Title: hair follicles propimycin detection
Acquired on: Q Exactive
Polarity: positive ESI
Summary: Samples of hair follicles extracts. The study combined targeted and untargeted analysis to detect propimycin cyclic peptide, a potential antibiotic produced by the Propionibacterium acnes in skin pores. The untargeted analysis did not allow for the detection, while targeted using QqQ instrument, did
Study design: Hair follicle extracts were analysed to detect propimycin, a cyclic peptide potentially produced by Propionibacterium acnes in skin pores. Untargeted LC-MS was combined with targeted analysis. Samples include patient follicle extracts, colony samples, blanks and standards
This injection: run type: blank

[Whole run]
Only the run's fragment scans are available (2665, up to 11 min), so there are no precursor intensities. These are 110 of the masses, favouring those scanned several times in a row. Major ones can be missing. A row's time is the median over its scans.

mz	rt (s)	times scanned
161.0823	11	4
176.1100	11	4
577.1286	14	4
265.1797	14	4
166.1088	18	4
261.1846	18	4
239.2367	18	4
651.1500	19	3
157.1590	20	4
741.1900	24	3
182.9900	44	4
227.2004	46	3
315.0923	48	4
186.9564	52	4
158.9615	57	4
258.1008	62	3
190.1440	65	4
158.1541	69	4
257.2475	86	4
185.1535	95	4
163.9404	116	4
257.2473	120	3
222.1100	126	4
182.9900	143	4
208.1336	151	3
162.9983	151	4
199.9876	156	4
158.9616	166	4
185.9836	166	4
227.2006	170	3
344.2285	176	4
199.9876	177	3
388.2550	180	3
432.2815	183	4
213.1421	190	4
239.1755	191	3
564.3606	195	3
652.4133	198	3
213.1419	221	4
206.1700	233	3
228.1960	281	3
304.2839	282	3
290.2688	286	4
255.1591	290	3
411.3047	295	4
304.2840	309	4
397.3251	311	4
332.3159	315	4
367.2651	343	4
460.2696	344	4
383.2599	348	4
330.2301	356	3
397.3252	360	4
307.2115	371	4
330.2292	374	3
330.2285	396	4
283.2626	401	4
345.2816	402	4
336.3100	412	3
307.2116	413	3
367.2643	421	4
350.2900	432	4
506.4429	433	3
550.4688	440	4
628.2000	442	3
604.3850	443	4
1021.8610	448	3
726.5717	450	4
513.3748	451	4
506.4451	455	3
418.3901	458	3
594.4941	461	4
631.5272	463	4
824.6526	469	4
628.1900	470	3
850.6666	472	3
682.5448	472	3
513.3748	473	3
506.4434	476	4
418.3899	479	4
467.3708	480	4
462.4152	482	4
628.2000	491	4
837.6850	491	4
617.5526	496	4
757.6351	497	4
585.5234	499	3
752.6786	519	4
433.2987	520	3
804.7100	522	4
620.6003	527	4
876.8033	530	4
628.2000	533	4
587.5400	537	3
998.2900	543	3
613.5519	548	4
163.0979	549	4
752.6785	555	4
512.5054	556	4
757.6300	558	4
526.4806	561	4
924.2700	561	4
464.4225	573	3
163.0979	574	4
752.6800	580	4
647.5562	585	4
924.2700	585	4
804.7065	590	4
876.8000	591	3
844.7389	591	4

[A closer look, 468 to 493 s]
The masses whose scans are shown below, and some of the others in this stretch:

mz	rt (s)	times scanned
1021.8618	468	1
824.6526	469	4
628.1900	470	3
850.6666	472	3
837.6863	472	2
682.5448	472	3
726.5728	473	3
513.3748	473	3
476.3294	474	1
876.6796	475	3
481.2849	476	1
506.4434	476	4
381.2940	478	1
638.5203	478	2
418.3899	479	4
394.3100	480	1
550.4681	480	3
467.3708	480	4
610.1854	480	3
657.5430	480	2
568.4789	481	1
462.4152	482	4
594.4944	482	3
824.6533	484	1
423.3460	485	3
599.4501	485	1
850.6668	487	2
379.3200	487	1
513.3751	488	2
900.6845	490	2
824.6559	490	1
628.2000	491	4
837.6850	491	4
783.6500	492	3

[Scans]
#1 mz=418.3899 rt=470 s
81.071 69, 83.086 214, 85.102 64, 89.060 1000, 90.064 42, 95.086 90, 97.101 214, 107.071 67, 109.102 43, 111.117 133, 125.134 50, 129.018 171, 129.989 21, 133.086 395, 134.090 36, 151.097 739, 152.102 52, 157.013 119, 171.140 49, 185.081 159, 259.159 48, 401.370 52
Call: Likely formula C24H48O4 ([M+NH4]+, ion C24H52NO4+). Estimated probability 0.96. Likely class: Organooxygen compounds.
Peaks:
151.097 C6H15O4+
125.134 C9H17+
111.117 C8H15+
109.102 C8H13+
107.071 C4H11O3+
97.101 C7H13+
95.086 C7H11+
85.102 C6H13+
83.086 C6H11+
81.071 C6H9+
Chance of each structure for C24H48O4 [M+NH4]+:
2-[2-[2-[(Z)-octadec-9-enoxy]ethoxy]ethoxy]ethanol, CCCCCCCCC=CCCCCCCCCOCCOCCOCCO (0.44)
other (0.56)

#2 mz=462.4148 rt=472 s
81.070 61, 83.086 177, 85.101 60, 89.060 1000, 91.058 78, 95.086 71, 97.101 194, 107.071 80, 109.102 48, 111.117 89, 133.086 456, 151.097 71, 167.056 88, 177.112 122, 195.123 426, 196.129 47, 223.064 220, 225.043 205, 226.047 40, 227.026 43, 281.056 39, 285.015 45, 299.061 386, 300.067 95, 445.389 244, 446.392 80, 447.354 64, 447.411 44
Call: Neutral losses: NH3 to 445.389. Low-mass fragments fit 111.117 C8H15+, 97.101 C7H13+, 89.060 C4H9O2+, 85.101 C6H13+, 83.086 C6H11+.

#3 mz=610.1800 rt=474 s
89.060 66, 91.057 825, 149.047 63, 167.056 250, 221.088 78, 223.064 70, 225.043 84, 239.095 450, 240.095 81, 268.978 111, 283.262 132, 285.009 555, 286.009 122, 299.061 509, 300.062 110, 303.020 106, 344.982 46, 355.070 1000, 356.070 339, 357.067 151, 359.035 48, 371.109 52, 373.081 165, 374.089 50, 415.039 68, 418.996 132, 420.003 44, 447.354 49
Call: Reads as siloxane background ion. Estimated probability 0.95.

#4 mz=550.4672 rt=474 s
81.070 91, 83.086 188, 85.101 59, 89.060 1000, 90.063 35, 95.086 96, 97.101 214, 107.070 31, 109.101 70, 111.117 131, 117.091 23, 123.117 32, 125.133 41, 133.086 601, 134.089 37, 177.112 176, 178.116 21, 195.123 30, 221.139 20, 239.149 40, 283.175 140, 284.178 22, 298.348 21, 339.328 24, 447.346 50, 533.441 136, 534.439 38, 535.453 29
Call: [M+NH4]+ of C30H60O7; a weak lead is CCCCCCCCC=CCCCCCCCCOCCOCCOCCOCCOCCOCCO or something close to it. Estimated probability 0.57.
Peaks:
533.441 C30H61O7+ loss of NH3
283.175 C12H27O7+
125.133 C9H17+
111.117 C8H15+
109.101 C8H13+
97.101 C7H13+
95.086 C7H11+
85.101 C6H13+
83.086 C6H11+
81.070 C6H9+

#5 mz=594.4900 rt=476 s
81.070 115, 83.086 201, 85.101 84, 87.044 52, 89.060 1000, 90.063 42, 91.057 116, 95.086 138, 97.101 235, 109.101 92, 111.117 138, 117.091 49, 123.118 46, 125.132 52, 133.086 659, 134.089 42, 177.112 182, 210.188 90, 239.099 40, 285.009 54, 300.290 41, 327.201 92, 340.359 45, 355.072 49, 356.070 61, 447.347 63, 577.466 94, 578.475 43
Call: [M+NH4]+ of C32H64O8; a weak lead is CCCCCCCCC=CCCCCCCCCOCCOCCOCCOCCOCCOCCOCCO or something close to it. Estimated probability 0.54.
Peaks:
577.466 C32H65O8+ loss of NH3
340.359 C22H46NO+
327.201 C14H31O8+
300.290 C18H38NO2+
125.132 C9H17+
123.118 C9H15+
117.091 C6H13O2+
111.117 C8H15+
109.101 C8H13+
97.101 C7H13+
95.086 C7H11+
87.044 C4H7O2+
85.101 C6H13+
83.086 C6H11+
81.070 C6H9+

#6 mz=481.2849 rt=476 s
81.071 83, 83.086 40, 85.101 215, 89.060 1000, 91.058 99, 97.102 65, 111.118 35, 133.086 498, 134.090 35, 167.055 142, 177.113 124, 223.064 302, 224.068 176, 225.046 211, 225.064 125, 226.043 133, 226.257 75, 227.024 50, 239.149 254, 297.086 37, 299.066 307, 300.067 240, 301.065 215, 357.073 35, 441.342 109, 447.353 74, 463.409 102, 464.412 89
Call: Low-mass fragments fit 97.102 C7H13+, 89.060 C4H9O2+, 85.101 C6H13+, 81.071 C6H9+.

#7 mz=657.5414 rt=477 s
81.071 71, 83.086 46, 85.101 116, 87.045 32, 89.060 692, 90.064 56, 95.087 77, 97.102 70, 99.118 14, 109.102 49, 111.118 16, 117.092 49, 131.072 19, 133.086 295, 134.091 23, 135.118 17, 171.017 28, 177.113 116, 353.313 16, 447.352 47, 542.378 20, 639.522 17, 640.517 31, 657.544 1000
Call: Tentative composition C34H74NO10+. What was isolated is the M+1 isotope of that ion. Estimated probability 0.52.

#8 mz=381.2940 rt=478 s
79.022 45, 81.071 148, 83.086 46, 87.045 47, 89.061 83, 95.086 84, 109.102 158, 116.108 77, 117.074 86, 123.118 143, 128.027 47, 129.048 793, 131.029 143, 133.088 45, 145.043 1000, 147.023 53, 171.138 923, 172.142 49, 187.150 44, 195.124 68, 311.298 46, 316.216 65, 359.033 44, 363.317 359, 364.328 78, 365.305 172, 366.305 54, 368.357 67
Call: Tentative composition C21H42NaO4+. This scan alone may not settle the call.

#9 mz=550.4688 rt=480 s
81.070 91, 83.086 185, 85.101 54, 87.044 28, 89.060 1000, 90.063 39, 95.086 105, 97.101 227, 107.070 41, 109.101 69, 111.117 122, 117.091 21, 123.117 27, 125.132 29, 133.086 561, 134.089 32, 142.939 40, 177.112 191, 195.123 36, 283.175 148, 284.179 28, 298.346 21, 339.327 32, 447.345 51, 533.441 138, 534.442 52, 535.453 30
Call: [M+NH4]+ of C30H60O7; a weak lead is CCCCCCCCC=CCCCCCCCCOCCOCCOCCOCCOCCOCCO or something close to it. Estimated probability 0.57.
Peaks:
533.441 C30H61O7+ loss of NH3
283.175 C12H27O7+
111.117 C8H15+
109.101 C8H13+
107.070 C4H11O3+
97.101 C7H13+
95.086 C7H11+
85.101 C6H13+
83.086 C6H11+
81.070 C6H9+

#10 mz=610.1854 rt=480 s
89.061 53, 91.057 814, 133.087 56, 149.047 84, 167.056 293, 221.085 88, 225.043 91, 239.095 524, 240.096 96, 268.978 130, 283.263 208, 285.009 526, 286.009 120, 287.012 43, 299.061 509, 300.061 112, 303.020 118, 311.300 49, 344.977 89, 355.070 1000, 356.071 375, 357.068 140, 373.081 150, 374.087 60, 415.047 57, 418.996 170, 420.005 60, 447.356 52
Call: Reads as siloxane background ion. Estimated probability 0.95.

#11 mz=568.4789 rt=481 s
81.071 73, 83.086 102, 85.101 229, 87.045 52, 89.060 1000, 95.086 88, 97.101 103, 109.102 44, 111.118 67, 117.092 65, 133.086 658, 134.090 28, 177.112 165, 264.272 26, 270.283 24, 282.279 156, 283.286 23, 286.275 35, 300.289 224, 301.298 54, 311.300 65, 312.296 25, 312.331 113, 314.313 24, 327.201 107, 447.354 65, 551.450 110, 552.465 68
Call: Composition C30H66NO8+; not identified further. Estimated probability 1.00. Likely class: Organooxygen compounds.
Peaks:
551.450 C30H63O8+ loss of NH3
327.201 C14H31O8+
300.289 C18H38NO2+
282.279 C18H36NO+
117.092 C6H13O2+
111.118 C8H15+
109.102 C8H13+
97.101 C7H13+
95.086 C7H11+
87.045 C4H7O2+
85.101 C6H13+
83.086 C6H11+
81.071 C6H9+

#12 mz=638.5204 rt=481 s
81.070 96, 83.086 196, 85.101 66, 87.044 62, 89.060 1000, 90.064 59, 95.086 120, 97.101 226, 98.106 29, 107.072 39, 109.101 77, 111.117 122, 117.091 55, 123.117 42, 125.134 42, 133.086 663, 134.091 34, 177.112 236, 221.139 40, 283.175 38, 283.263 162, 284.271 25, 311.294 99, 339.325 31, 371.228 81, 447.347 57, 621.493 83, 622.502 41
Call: [M+NH4]+ of C34H68O9; a weak lead is CCCCCCCCC=CCCCCCCCCOCCOCCOCCOCCOCCOCCOCCOCCO or something close to it. Estimated probability 0.51.
Peaks:
621.493 C34H69O9+ loss of NH3
371.228 C16H35O9+
311.294 C20H39O2+
283.263 C18H35O2+
125.134 C9H17+
123.117 C9H15+
117.091 C6H13O2+
111.117 C8H15+
109.101 C8H13+
97.101 C7H13+
95.086 C7H11+
87.044 C4H7O2+
85.101 C6H13+
83.086 C6H11+
81.070 C6H9+

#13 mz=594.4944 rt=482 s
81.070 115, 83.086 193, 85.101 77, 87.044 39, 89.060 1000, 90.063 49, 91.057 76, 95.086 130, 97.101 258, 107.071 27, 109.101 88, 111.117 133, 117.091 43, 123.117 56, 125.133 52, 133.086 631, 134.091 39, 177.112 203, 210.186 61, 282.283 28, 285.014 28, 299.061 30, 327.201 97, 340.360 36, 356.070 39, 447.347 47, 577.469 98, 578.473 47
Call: [M+NH4]+ of C32H64O8; a weak lead is CCCCCCCCC=CCCCCCCCCOCCOCCOCCOCCOCCOCCOCCO or something close to it. Estimated probability 0.55.
Peaks:
577.469 C32H65O8+ loss of NH3
327.201 C14H31O8+
210.186 C13H24NO+
125.133 C9H17+
123.117 C9H15+
117.091 C6H13O2+
111.117 C8H15+
109.101 C8H13+
97.101 C7H13+
95.086 C7H11+
85.101 C6H13+
83.086 C6H11+
81.070 C6H9+

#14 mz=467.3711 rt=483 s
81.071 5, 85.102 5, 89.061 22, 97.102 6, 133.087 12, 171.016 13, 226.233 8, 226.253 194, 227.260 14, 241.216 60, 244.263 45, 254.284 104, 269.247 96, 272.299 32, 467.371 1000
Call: Composition C26H52NaO5+; not identified further. Another ion of the same compound would help confirm this.

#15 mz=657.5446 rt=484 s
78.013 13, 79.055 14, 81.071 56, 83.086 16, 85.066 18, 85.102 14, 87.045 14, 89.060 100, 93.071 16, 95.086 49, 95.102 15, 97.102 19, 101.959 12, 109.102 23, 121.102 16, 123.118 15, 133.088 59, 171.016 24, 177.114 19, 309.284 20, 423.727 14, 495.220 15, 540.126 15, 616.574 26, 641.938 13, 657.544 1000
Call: Low-mass fragments fit 123.118 C9H15+, 121.102 C9H13+, 109.102 C8H13+, 97.102 C7H13+, 95.086 C7H11+, 93.071 C7H9+, 89.060 C4H9O2+, 87.045 C4H7O2+, 85.102 C6H13+, 83.086 C6H11+, 81.071 C6H9+, 79.055 C6H7+.

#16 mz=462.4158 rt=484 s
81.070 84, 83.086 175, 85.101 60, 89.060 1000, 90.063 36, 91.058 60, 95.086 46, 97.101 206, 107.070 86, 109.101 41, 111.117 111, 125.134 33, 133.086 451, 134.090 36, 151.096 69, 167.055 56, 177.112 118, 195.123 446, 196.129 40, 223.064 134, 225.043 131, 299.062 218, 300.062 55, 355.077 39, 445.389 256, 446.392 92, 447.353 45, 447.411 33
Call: [M+NH4]+ of C26H52O5; a weak lead is 2-[2-[2-(2-octadec-9-enoxyethoxy)ethoxy]ethoxy]ethanol, CCCCCCCCC=CCCCCCCCCOCCOCCOCCOCCO or something close to it. Estimated probability 0.61.
Peaks:
445.389 C26H53O5+ loss of NH3
195.123 C8H19O5+
151.096 C6H15O4+
111.117 C8H15+
109.101 C8H13+
107.070 C4H11O3+
97.101 C7H13+
95.086 C7H11+
85.101 C6H13+
83.086 C6H11+
81.070 C6H9+

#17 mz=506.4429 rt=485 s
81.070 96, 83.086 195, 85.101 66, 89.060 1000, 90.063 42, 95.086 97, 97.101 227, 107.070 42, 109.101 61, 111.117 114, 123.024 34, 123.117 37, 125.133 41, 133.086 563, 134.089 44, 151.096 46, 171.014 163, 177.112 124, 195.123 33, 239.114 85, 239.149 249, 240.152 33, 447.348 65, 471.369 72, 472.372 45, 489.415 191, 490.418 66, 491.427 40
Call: Likely formula C28H56O6 ([M+NH4]+, ion C28H60NO6+). Estimated probability 0.96.
Peaks:
489.415 C28H57O6+ loss of NH3
239.149 C10H23O6+
151.096 C6H15O4+
125.133 C9H17+
111.117 C8H15+
109.101 C8H13+
107.070 C4H11O3+
97.101 C7H13+
95.086 C7H11+
85.101 C6H13+
83.086 C6H11+
81.070 C6H9+
Chance of each structure for C28H56O6 [M+NH4]+:
CCCCCCCCC=CCCCCCCCCOCCOCCOCCOCCOCCO (0.49)
other (0.51)

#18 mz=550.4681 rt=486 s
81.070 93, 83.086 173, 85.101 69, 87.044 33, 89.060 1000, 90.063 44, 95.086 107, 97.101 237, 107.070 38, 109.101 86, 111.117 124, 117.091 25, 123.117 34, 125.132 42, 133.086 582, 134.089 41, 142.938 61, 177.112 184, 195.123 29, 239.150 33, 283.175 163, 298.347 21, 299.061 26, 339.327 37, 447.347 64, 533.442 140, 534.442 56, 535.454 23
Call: [M+NH4]+ of C30H60O7; a weak lead is CCCCCCCCC=CCCCCCCCCOCCOCCOCCOCCOCCOCCO or something close to it. Estimated probability 0.57.
Peaks:
534.442 C29H60NO7+ loss of CH4
533.442 C30H61O7+ loss of NH3
283.175 C12H27O7+
125.132 C9H17+
111.117 C8H15+
109.101 C8H13+
97.101 C7H13+
95.086 C7H11+
85.101 C6H13+
83.086 C6H11+
81.070 C6H9+

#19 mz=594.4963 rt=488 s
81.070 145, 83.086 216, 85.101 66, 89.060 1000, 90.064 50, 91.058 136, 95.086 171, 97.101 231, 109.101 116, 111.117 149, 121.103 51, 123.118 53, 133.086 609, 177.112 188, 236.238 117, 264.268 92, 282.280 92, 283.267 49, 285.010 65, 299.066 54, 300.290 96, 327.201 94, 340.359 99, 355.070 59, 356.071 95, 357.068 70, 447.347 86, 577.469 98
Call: [M+NH4]+ of C32H64O8; a weak lead is CCCCCCCCC=CCCCCCCCCOCCOCCOCCOCCOCCOCCOCCO or something close to it. Estimated probability 0.53. Likely class: Organooxygen compounds.
Peaks:
577.469 C32H65O8+ loss of NH3
340.359 C22H46NO+
327.201 C14H31O8+
300.290 C18H38NO2+
282.280 C18H36NO+
264.268 C18H34N+
236.238 C16H30N+
123.118 C9H15+
121.103 C9H13+
111.117 C8H15+
109.101 C8H13+
97.101 C7H13+
95.086 C7H11+
85.101 C6H13+
83.086 C6H11+
81.070 C6H9+

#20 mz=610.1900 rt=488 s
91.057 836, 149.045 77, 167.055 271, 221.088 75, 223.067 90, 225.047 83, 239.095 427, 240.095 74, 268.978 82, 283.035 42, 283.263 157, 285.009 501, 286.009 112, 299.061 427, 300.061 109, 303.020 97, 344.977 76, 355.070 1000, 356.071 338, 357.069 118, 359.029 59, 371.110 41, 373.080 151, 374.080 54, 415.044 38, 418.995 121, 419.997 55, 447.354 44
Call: Reads as siloxane background ion. Estimated probability 0.95.

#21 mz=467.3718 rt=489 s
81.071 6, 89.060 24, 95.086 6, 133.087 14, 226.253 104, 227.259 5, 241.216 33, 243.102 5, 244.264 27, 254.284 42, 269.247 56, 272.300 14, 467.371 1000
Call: Comes out with scan 16, and the two masses fit one molecule, C26H52O5, as [M+NH4]+ there and [M+Na]+ here. That would make the ion C26H52NaO5+.

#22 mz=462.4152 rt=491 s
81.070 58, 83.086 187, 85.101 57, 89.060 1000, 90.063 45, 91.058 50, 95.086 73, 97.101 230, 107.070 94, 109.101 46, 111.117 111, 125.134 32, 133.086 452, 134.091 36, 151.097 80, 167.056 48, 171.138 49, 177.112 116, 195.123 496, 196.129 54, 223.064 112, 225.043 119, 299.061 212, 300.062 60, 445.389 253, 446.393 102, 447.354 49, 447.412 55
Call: [M+NH4]+ of C26H52O5; a weak lead is 2-[2-[2-(2-octadec-9-enoxyethoxy)ethoxy]ethoxy]ethanol, CCCCCCCCC=CCCCCCCCCOCCOCCOCCOCCO or something close to it. Estimated probability 0.61. Likely class: Organooxygen compounds.
Peaks:
445.389 C26H53O5+ loss of NH3
195.123 C8H19O5+
171.138 C10H19O2+
151.097 C6H15O4+
111.117 C8H15+
109.101 C8H13+
107.070 C4H11O3+
97.101 C7H13+
95.086 C7H11+
85.101 C6H13+
83.086 C6H11+
81.070 C6H9+

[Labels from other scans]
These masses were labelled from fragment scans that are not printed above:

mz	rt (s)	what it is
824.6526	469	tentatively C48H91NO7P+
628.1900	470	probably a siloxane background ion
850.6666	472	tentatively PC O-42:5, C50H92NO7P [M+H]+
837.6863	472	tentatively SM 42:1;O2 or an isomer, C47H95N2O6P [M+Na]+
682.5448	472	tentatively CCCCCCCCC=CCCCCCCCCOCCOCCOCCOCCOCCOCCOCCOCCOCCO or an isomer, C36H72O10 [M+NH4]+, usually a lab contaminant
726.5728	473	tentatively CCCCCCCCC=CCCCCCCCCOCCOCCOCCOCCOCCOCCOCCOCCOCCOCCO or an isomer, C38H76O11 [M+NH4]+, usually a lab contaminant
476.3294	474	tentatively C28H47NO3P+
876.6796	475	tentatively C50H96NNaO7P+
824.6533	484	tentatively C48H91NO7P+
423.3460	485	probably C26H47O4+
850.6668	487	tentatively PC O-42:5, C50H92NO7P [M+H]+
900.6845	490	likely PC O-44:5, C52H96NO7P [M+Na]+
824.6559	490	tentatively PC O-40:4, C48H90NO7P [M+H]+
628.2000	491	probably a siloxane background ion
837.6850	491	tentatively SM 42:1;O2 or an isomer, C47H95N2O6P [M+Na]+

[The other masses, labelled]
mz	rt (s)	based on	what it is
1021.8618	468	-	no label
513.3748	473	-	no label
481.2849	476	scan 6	no label
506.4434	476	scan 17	probably C28H56O6 [M+NH4]+, in a PEG-type series, so probably a contaminant
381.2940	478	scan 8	tentatively C21H42NaO4+
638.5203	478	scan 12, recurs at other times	tentatively CCCCCCCCC=CCCCCCCCCOCCOCCOCCOCCOCCOCCOCCOCCO or an isomer, C34H68O9 [M+NH4]+, usually a lab contaminant (perhaps background, or a peak's tail)
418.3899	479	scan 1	probably C24H48O4 [M+NH4]+, in a PEG-type series, so probably a contaminant
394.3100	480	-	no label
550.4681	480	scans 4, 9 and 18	tentatively CCCCCCCCC=CCCCCCCCCOCCOCCOCCOCCOCCOCCO or an isomer, C30H60O7 [M+NH4]+, usually a lab contaminant
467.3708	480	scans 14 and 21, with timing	probably [M+Na]+ of the molecule that gives 462.4152 (C26H52O5), usually a lab contaminant
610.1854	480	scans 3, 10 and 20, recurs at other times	probably a siloxane background ion (perhaps background, or a peak's tail)
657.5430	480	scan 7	perhaps an isotope peak of C34H74NO10+
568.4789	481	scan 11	C30H66NO8+
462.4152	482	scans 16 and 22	tentatively 2-[2-[2-(2-octadec-9-enoxyethoxy)ethoxy]ethoxy]ethanol or an isomer, C26H52O5 [M+NH4]+, usually a lab contaminant
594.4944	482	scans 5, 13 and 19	tentatively CCCCCCCCC=CCCCCCCCCOCCOCCOCCOCCOCCOCCOCCO or an isomer, C32H64O8 [M+NH4]+, usually a lab contaminant
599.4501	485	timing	probably [M+Na]+ of the molecule that gives 594.4944 (tentatively CCCCCCCCC=CCCCCCCCCOCCOCCOCCOCCOCCOCCOCCO or an isomer), usually a lab contaminant
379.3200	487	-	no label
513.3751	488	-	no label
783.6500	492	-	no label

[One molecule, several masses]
- At 482 s, 2 masses probably come from one molecule, tentatively 2-[2-[2-(2-octadec-9-enoxyethoxy)ethoxy]ethoxy]ethanol or an isomer (C26H52O5), usually a lab contaminant: 462.4152 [M+NH4]+ and 467.3708 [M+Na]+.
- At 482 s, 2 masses probably come from one molecule, tentatively CCCCCCCCC=CCCCCCCCCOCCOCCOCCOCCOCCOCCOCCO or an isomer (C32H64O8), usually a lab contaminant: 594.4944 [M+NH4]+ and 599.4501 [M+Na]+.